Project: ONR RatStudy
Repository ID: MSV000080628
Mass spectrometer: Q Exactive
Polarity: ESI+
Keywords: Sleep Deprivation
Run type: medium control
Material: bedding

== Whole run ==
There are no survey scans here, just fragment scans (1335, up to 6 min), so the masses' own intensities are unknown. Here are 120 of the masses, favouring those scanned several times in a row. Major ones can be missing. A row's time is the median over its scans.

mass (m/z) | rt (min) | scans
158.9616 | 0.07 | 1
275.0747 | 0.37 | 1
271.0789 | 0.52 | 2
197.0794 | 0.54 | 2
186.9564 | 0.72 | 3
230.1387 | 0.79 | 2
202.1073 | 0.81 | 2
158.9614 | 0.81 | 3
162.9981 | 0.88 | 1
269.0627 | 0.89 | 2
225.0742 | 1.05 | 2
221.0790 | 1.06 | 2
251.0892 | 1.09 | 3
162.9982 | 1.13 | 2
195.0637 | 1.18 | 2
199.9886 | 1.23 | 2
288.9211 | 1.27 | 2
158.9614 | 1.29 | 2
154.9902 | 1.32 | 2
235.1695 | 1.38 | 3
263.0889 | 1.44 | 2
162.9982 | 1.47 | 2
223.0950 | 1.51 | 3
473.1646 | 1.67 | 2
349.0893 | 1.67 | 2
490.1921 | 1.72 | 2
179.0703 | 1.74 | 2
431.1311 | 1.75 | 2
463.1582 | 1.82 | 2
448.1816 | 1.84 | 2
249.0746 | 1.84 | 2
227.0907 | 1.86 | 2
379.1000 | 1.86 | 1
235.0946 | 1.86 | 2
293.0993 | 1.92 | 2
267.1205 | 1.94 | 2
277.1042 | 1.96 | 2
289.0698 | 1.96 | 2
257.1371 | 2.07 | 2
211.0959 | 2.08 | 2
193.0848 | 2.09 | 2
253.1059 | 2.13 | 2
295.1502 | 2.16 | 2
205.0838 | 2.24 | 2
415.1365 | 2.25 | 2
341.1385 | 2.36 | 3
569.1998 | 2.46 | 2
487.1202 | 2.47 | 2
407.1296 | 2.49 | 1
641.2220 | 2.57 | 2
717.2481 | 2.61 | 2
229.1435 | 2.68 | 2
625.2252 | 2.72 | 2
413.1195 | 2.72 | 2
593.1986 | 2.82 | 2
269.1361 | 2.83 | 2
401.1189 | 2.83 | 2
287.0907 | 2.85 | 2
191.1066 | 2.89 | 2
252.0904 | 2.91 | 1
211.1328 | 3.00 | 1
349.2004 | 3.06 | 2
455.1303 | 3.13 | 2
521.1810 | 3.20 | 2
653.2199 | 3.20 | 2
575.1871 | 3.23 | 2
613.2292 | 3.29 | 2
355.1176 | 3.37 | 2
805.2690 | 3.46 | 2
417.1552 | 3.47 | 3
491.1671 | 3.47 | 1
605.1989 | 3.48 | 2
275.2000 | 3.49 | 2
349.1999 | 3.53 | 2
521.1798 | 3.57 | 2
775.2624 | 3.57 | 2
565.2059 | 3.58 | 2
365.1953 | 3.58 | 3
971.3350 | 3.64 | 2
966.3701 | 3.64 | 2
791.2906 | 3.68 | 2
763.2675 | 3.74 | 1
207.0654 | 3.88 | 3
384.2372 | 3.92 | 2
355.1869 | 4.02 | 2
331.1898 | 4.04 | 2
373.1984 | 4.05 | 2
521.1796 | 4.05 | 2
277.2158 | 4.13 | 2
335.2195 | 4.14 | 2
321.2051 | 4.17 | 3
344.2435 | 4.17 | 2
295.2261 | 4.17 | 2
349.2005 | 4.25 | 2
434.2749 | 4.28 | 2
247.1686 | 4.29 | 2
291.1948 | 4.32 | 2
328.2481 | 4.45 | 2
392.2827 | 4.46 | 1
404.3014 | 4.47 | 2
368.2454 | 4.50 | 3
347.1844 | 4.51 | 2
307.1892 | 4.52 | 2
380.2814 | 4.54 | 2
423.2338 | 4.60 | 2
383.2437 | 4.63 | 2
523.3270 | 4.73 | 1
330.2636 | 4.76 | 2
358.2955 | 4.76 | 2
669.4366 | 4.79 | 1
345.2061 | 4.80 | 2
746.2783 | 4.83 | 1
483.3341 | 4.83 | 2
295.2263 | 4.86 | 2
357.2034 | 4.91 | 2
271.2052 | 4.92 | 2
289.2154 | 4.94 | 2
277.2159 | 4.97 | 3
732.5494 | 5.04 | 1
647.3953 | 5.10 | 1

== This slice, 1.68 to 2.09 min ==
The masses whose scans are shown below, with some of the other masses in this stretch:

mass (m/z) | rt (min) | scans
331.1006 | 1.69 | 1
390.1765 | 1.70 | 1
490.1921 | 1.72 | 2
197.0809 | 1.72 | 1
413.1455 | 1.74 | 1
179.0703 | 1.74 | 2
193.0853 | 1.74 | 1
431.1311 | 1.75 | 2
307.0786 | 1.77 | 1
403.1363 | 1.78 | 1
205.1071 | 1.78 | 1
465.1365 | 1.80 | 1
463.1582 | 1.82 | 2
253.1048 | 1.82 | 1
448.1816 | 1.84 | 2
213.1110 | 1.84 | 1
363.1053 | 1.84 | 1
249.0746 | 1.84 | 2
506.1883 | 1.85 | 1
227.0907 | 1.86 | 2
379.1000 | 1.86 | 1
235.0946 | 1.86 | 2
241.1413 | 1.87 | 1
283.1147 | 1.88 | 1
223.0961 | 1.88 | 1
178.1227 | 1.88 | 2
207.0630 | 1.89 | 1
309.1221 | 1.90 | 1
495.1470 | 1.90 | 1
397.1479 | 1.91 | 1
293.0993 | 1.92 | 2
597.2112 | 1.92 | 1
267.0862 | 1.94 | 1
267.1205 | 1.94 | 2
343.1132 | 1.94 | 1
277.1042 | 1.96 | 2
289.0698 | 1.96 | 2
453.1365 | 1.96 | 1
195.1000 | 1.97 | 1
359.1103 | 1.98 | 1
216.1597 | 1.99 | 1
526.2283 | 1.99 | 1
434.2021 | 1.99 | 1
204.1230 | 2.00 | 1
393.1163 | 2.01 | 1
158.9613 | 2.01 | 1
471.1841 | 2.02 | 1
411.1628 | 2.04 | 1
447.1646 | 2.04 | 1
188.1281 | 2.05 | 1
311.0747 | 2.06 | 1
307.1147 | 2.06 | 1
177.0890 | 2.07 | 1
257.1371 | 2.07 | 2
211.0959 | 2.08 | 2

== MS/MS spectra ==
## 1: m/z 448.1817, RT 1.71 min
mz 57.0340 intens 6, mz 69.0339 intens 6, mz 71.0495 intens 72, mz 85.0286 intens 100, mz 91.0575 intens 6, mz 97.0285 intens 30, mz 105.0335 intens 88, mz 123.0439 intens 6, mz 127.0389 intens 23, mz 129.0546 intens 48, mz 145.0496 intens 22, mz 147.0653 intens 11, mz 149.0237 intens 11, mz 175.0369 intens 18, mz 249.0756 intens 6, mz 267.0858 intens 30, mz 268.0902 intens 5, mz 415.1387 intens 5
Likely formula C19H26O11 ([M+NH4]+, ion C19H30NO11+). Class: Organooxygen compounds.
Peak formulas, by exact mass:
267.0858 C13H15O6+
149.0237 C8H5O3+
147.0653 C6H11O4+
145.0496 C6H9O4+
129.0546 C6H9O3+
127.0389 C6H7O3+
123.0439 C7H7O2+
105.0335 C7H5O+
97.0285 C5H5O2+
85.0286 C4H5O2+
71.0495 C4H7O+
69.0339 C4H5O+
57.0340 C3H5O+

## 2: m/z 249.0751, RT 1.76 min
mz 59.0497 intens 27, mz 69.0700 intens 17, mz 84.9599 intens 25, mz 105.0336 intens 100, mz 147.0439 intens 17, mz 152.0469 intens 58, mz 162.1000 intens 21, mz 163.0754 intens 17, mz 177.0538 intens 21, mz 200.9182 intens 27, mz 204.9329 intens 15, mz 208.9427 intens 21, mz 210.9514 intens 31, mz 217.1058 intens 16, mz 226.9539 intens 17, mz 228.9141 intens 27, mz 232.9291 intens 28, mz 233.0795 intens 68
Ion formula probably C13H13O5+.

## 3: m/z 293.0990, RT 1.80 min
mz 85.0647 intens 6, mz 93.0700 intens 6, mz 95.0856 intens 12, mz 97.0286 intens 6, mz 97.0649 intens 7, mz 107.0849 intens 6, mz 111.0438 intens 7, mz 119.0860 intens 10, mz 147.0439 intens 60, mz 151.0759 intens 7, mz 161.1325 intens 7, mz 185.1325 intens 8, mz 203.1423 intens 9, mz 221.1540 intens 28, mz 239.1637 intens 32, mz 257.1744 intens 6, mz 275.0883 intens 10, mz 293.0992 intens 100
Ion formula probably C13H18NaO6+.
Peak formulas, by exact mass:
293.0992 precursor
275.0883 C13H16NaO5+
151.0759 C9H11O2+
147.0439 C9H7O2+
119.0860 C9H11+
111.0438 C6H7O2+
107.0849 C8H11+
97.0649 C6H9O+
97.0286 C5H5O2+
95.0856 C7H11+
93.0700 C7H9+
85.0647 C5H9O+

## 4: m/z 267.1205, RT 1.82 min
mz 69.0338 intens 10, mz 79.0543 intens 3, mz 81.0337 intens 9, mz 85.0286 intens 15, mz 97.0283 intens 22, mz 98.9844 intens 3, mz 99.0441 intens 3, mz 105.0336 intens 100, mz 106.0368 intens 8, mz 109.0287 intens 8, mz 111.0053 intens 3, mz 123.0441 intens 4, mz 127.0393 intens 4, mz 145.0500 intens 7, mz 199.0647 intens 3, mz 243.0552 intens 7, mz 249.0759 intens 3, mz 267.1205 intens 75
Ion formula probably C12H20NaO5+. This spectrum alone may not be enough to confirm it.
Peak formulas, by exact mass:
267.1205 precursor
145.0500 C6H9O4+
123.0441 C7H7O2+
109.0287 C6H5O2+
105.0336 C7H5O+
97.0283 C5H5O2+
85.0286 C4H5O2+
81.0337 C5H5O+
69.0338 C4H5O+

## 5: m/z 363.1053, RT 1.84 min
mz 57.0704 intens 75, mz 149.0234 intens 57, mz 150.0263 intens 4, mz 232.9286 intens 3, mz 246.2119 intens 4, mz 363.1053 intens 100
Low-mass fragments fit 57.0704 C4H9+. Formula: undetermined. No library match.

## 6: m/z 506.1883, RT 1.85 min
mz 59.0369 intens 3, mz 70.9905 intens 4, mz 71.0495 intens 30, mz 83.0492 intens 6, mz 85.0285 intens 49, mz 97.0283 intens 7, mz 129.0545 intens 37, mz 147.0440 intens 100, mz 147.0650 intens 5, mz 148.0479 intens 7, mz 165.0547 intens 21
Likely formula C21H28O13 ([M+NH4]+, ion C21H32NO13+). Class: Cinnamic acids and derivatives.
Structure candidates for C21H28O13 [M+NH4]+, most likely first:
O=C(C=Cc1ccc(OC2OC(CO)C(O)C(O)C2O)cc1)OC1OC(CO)C(O)C(O)C1O (in silico): 20%
not listed: 80%
Peak formulas, by exact mass:
165.0547 C9H9O3+
147.0650 C6H11O4+
147.0440 C9H7O2+
129.0545 C6H9O3+
97.0283 C5H5O2+
85.0285 C4H5O2+
83.0492 C5H7O+
71.0495 C4H7O+

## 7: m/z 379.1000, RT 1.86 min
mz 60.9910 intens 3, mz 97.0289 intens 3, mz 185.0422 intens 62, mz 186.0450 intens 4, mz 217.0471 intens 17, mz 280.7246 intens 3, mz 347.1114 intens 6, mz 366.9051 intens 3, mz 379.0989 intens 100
Likely formula C16H20O9 ([M+Na]+, ion C16H20NaO9+).
Structure candidates for C16H20O9 [M+Na]+, most likely first:
Feruloyl Hexoside, COc1cc(C=CC(=O)OC2OC(CO)C(O)C(O)C2O)ccc1O: 7%
COc1cc(C=CC(=O)O)ccc1OC1OC(CO)C(O)C(O)C1O: 7%
C=CC1C=C2CC(OC3OC(CO)C(O)C(O)C3O)OC=C2C(=O)O1: 3%
not listed: 83%
Peak formulas, by exact mass:
379.0989 precursor
217.0471 C10H10NaO4+
185.0422 C6H10NaO5+
97.0289 C5H5O2+

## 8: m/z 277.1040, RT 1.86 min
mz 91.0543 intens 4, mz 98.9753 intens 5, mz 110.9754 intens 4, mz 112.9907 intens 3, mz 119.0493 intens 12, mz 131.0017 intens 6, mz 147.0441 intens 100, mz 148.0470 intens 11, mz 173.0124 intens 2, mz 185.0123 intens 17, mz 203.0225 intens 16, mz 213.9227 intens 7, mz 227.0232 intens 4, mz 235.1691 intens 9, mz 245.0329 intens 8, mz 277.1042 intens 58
Ion formula probably C13H18NaO5+.
Peak formulas, by exact mass:
277.1042 precursor
147.0441 C9H7O2+
119.0493 C8H7O+
91.0543 C7H7+

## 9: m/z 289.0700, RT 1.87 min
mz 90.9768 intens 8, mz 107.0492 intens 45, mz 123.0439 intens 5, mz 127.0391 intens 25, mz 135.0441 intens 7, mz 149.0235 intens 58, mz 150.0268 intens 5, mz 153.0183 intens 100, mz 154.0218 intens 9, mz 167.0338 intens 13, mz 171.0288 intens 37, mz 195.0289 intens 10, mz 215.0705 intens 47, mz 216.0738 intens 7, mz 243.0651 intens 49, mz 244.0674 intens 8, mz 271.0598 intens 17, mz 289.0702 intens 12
[M+H]+ of Dihydrokaempferol (C15H12O6); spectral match. c1cc(O)ccc1C1Oc2cc(O)cc(O)c2C(=O)C1O. Compound class: Flavonoids.
Peak formulas, by exact mass:
289.0702 precursor
271.0598 C15H11O5+
243.0651 C14H11O4+
215.0705 C13H11O3+
195.0289 C9H7O5+
167.0338 C8H7O4+
153.0183 C7H5O4+
149.0235 C8H5O3+
135.0441 C8H7O2+
127.0391 C6H7O3+
123.0439 C7H7O2+
107.0492 C7H7O+

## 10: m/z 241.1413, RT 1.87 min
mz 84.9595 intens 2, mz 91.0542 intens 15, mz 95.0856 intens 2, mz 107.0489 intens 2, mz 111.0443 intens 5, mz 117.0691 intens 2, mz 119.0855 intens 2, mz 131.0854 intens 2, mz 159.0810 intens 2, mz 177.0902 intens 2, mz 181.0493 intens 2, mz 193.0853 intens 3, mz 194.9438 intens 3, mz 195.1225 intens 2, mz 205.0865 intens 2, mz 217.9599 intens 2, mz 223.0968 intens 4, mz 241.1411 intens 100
Formula: undetermined. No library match.

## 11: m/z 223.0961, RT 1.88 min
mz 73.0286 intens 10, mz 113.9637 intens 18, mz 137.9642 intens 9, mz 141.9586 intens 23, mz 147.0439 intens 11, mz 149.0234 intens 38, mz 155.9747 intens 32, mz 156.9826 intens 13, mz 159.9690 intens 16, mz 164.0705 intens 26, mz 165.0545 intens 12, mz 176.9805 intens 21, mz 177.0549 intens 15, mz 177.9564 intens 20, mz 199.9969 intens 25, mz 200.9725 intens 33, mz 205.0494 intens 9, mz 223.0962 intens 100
Ion formula C12H15O4+; adduct and structure open. Much of the strong signal is not assigned to this ion.

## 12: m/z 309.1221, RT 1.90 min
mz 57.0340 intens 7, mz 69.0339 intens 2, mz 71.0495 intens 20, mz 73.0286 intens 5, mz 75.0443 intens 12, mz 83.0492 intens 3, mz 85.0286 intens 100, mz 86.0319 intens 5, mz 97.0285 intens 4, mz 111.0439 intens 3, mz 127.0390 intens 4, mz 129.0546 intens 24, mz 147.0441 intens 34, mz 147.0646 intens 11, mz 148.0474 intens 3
Low-mass fragments fit 85.0286 C4H5O2+, 75.0443 C3H7O2+, 71.0495 C4H7O+, 57.0340 C3H5O+. Formula: undetermined. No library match.

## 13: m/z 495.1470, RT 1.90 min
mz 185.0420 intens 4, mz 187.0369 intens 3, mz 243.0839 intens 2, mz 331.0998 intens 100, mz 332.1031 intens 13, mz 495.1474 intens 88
Tentatively CC1OC(OCC2OC(OC(=O)C=Cc3ccc(O)cc3)C(O)C(O)C2O)C(O)C(O)C1O or a related isomer (C21H28O12, [M+Na]+).
Structure candidates for C21H28O12 [M+Na]+, most likely first:
CC1OC(OCC2OC(OC(=O)C=Cc3ccc(O)cc3)C(O)C(O)C2O)C(O)C(O)C1O: 31%
not listed: 69%
Peak formulas, by exact mass:
495.1474 precursor
331.0998 C12H20NaO9+
185.0420 C6H10NaO5+

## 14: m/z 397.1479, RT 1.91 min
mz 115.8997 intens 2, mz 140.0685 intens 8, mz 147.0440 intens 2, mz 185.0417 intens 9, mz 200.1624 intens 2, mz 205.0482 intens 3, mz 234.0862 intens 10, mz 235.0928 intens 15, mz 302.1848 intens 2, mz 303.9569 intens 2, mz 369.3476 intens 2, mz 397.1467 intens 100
Likely formula C17H26O9 ([M+Na]+, ion C17H26NaO9+).
Peak formulas, by exact mass:
397.1467 precursor
235.0928 C11H16NaO4+
234.0862 C11H15NaO4+•
205.0482 C9H10NaO4+
185.0417 C6H10NaO5+
147.0440 C9H7O2+

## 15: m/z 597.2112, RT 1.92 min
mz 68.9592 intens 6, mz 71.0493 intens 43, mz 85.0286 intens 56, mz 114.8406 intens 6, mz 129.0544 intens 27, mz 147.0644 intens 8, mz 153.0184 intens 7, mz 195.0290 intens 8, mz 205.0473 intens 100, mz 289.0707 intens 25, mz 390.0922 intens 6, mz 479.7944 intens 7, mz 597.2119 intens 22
Low-mass fragments fit 85.0286 C4H5O2+, 71.0493 C4H7O+. Formula: undetermined. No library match.

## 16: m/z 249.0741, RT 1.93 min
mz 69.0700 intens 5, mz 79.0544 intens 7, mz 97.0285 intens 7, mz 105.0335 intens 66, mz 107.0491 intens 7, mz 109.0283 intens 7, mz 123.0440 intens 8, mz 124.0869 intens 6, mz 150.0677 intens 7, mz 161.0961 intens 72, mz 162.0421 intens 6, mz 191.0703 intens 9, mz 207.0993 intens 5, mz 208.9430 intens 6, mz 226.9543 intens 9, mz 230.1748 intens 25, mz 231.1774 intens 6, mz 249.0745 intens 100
Ion formula probably C13H13O5+. Another ion of the same compound would help confirm this.
Peak formulas, by exact mass:
249.0745 precursor
191.0703 C11H11O3+
161.0961 C11H13O+
150.0677 C9H10O2+•
123.0440 C7H7O2+
109.0283 C6H5O2+
107.0491 C7H7O+
105.0335 C7H5O+
97.0285 C5H5O2+
79.0544 C6H7+
69.0700 C5H9+

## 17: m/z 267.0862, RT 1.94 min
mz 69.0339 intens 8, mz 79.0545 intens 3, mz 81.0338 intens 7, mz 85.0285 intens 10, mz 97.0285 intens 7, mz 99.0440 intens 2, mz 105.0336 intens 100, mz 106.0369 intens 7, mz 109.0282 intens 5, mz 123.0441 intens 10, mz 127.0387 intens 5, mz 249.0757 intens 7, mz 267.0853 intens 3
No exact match. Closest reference: 4,6-O-Benzylidene-D-glucopyranose, OC1OC2COC(c3ccccc3)OC2C(O)C1O ([M+H]+ 269.1020), shifted by -2.0157 (-H2). That gives C13H14O6 ([M+H]+). The link is tentative.
Peak formulas, by exact mass:
267.0853 precursor
249.0757 C13H13O5+
127.0387 C6H7O3+
105.0336 C7H5O+
99.0440 C5H7O2+
97.0285 C5H5O2+
85.0285 C4H5O2+
81.0338 C5H5O+
79.0545 C6H7+
69.0339 C4H5O+

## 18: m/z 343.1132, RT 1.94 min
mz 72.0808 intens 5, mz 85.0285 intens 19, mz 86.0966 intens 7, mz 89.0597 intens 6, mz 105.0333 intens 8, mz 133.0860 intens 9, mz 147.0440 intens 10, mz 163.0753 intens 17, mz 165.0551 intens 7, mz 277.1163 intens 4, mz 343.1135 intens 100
Candidate ion formulas, none certain: C14H19N2O8+, score 0.81. If right, neutral C14H18N2O8, [M+H]+. If C14H19N2O8+: fragment formulas: 165.0551 C9H9O3+, 163.0753 C10H11O2+, 147.0440 C9H7O2+, 133.0860 C6H13O3+, 105.0333 C7H5O+, 89.0597 C4H9O2+, 86.0966 C5H12N+, 85.0285 C4H5O2+, 72.0808 C4H10N+. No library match.

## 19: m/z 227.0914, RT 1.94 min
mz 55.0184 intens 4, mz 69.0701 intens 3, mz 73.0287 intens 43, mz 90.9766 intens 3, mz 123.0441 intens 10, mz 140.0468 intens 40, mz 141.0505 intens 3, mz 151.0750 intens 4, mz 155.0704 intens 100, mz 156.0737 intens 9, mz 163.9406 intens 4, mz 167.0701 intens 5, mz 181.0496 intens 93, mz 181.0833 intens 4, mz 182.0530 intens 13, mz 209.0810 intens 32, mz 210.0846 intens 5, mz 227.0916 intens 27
[M+H]+ of C11H14O5, probably COc1cc(C(=O)CCO)cc(OC)c1O. Class: Organooxygen compounds.
Structure candidates for C11H14O5 [M+H]+, most likely first:
COc1cc(C(=O)CCO)cc(OC)c1O: 72%
not listed: 28%
Peak formulas, by exact mass:
227.0916 precursor
209.0810 C11H13O4+
181.0496 C9H9O4+
167.0701 C9H11O3+
155.0704 C8H11O3+
140.0468 C7H8O3+•
123.0441 C7H7O2+
73.0287 C3H5O2+
55.0184 C3H3O+

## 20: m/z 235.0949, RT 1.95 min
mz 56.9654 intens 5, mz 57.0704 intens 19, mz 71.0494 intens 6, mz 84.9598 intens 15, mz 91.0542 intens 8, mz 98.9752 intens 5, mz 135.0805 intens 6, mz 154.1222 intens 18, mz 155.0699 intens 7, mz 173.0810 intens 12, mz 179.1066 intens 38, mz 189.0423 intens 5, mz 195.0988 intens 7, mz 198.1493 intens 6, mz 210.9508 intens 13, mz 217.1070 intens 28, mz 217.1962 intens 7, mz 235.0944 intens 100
Ion formula probably C11H16NaO4+. This spectrum alone may not be enough to confirm it.
Peak formulas, by exact mass:
235.0944 precursor
173.0810 C8H13O4+
155.0699 C8H11O3+
135.0805 C9H11O+
91.0542 C7H7+
71.0494 C4H7O+
57.0704 C4H9+

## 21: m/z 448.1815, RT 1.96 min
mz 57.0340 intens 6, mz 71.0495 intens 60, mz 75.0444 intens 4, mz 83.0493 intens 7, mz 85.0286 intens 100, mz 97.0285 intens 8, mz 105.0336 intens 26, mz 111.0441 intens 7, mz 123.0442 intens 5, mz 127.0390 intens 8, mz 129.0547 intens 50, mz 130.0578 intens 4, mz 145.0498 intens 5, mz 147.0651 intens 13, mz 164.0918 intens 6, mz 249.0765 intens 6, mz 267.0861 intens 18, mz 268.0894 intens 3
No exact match. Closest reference: Glucopyranoside, 4-ethenylphenyl 6-O-(6-deoxy-alpha-L-mannopyranosyl)-, C=Cc1ccc(OC2OC(COC3OC(C)C(O)C(O)C3O)C(O)C(O)C2O)cc1 ([M+NH4]+ 446.2021), shifted by +1.9793 (+O -CH2). That gives C19H26O11 ([M+NH4]+). The formula is firmer than the structure.
Peak formulas, by exact mass:
164.0918 C6H14NO4+
147.0651 C6H11O4+
145.0498 C6H9O4+
129.0547 C6H9O3+
127.0390 C6H7O3+
123.0442 C7H7O2+
111.0441 C6H7O2+
97.0285 C5H5O2+
85.0286 C4H5O2+
83.0493 C5H7O+
75.0444 C3H7O2+
71.0495 C4H7O+
57.0340 C3H5O+

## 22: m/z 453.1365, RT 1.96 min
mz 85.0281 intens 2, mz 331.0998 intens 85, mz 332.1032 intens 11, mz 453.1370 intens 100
Ion formula probably C19H26NaO11+.
Peak formulas, by exact mass:
453.1370 precursor
331.0998 C12H20NaO9+

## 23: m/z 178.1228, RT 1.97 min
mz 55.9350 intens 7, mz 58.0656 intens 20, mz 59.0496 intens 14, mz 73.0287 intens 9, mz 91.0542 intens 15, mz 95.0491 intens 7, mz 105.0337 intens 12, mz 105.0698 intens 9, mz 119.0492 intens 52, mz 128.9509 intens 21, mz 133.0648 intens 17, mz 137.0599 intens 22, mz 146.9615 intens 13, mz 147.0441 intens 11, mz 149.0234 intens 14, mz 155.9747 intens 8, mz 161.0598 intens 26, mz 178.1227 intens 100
Likely formula C11H15NO ([M+H]+, ion C11H16NO+).
Peak formulas, by exact mass:
178.1227 precursor
133.0648 C9H9O+
119.0492 C8H7O+
105.0698 C8H9+
105.0337 C7H5O+
95.0491 C6H7O+
91.0542 C7H7+
59.0496 C3H7O+
58.0656 C3H8N+

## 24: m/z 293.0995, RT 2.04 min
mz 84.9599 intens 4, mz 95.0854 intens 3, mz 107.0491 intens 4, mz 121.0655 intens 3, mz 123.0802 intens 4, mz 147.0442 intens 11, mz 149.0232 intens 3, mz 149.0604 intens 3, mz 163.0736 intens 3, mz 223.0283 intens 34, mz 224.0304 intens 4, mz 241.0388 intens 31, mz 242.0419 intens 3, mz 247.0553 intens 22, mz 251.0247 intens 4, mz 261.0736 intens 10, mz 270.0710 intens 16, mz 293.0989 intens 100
Likely calcium adduct ion: CaC13H21N2OS+.

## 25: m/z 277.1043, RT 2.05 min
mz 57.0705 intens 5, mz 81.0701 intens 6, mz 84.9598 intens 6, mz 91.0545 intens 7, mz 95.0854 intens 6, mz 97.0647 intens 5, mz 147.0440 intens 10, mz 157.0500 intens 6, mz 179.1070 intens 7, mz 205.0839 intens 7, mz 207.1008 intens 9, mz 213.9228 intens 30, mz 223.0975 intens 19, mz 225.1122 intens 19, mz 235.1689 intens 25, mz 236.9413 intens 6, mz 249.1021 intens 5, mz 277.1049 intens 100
Low-mass fragments fit 95.0854 C7H11+, 91.0545 C7H7+, 81.0701 C6H9+, 57.0705 C4H9+. Often a marker: 91.0545 (benzyl or tropylium); isomers are possible. Formula: undetermined. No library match.

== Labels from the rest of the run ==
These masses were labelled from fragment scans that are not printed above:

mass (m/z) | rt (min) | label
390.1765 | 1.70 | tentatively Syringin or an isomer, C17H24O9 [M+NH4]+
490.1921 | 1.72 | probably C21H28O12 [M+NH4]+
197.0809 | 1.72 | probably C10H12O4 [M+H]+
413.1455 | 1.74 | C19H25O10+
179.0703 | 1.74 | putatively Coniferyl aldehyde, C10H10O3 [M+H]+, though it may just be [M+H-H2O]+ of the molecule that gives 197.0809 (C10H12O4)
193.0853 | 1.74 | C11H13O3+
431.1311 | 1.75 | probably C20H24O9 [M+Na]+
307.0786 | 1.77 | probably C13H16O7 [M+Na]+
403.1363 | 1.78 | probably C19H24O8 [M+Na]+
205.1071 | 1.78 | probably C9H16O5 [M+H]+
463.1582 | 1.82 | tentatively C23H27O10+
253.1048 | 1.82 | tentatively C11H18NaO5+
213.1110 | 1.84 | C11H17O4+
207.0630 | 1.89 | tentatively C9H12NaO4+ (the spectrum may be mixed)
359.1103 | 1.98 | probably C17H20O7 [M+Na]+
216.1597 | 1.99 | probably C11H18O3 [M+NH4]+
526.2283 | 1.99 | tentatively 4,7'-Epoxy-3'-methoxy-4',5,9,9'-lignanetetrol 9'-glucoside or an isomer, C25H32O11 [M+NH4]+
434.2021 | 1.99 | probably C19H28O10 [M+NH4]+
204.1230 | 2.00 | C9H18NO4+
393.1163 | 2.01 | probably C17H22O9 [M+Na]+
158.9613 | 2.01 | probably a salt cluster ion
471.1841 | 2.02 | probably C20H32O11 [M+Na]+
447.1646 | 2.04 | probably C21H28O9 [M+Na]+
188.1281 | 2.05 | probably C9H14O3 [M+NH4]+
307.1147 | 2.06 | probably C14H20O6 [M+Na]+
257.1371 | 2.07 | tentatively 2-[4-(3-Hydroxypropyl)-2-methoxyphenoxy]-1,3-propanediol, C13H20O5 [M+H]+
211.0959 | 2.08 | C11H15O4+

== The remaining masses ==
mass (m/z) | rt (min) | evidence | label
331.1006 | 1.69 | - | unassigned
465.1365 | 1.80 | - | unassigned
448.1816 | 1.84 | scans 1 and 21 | probably C19H26O11 [M+NH4]+
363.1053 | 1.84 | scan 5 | unassigned
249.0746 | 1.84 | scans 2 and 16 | tentatively C13H13O5+
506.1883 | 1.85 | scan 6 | probably C21H28O13 [M+NH4]+
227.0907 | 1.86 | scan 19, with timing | likely COc1cc(C(=O)CCO)cc(OC)c1O, C11H14O5 [M+H]+, though it may just be [M+Na]+ of the molecule that gives 205.1071 (C9H16O5)
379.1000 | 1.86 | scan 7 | probably C16H20O9 [M+Na]+
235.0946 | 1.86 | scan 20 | tentatively C11H16NaO4+
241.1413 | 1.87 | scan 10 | unassigned
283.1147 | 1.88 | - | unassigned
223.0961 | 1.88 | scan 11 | probably C12H15O4+ (the spectrum may be mixed)
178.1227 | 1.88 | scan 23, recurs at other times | probably C11H15NO [M+H]+ (perhaps background, or a peak's tail)
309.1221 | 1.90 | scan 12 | unassigned
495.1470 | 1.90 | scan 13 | tentatively CC1OC(OCC2OC(OC(=O)C=Cc3ccc(O)cc3)C(O)C(O)C2O)C(O)C(O)C1O or an isomer, C21H28O12 [M+Na]+
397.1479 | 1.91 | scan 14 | probably C17H26O9 [M+Na]+
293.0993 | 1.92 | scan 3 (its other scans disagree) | tentatively C13H18NaO6+
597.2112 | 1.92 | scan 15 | unassigned
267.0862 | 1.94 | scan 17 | probably C13H14O6 [M+H]+
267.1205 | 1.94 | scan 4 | tentatively C12H20NaO5+
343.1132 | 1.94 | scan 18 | unassigned
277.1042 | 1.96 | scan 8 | tentatively C13H18NaO5+
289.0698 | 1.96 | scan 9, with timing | putatively Dihydrokaempferol, C15H12O6 [M+H]+, though it may just be [M+Na]+ of the molecule that gives 267.0862 (C13H14O6)
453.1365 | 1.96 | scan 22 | tentatively C19H26NaO11+
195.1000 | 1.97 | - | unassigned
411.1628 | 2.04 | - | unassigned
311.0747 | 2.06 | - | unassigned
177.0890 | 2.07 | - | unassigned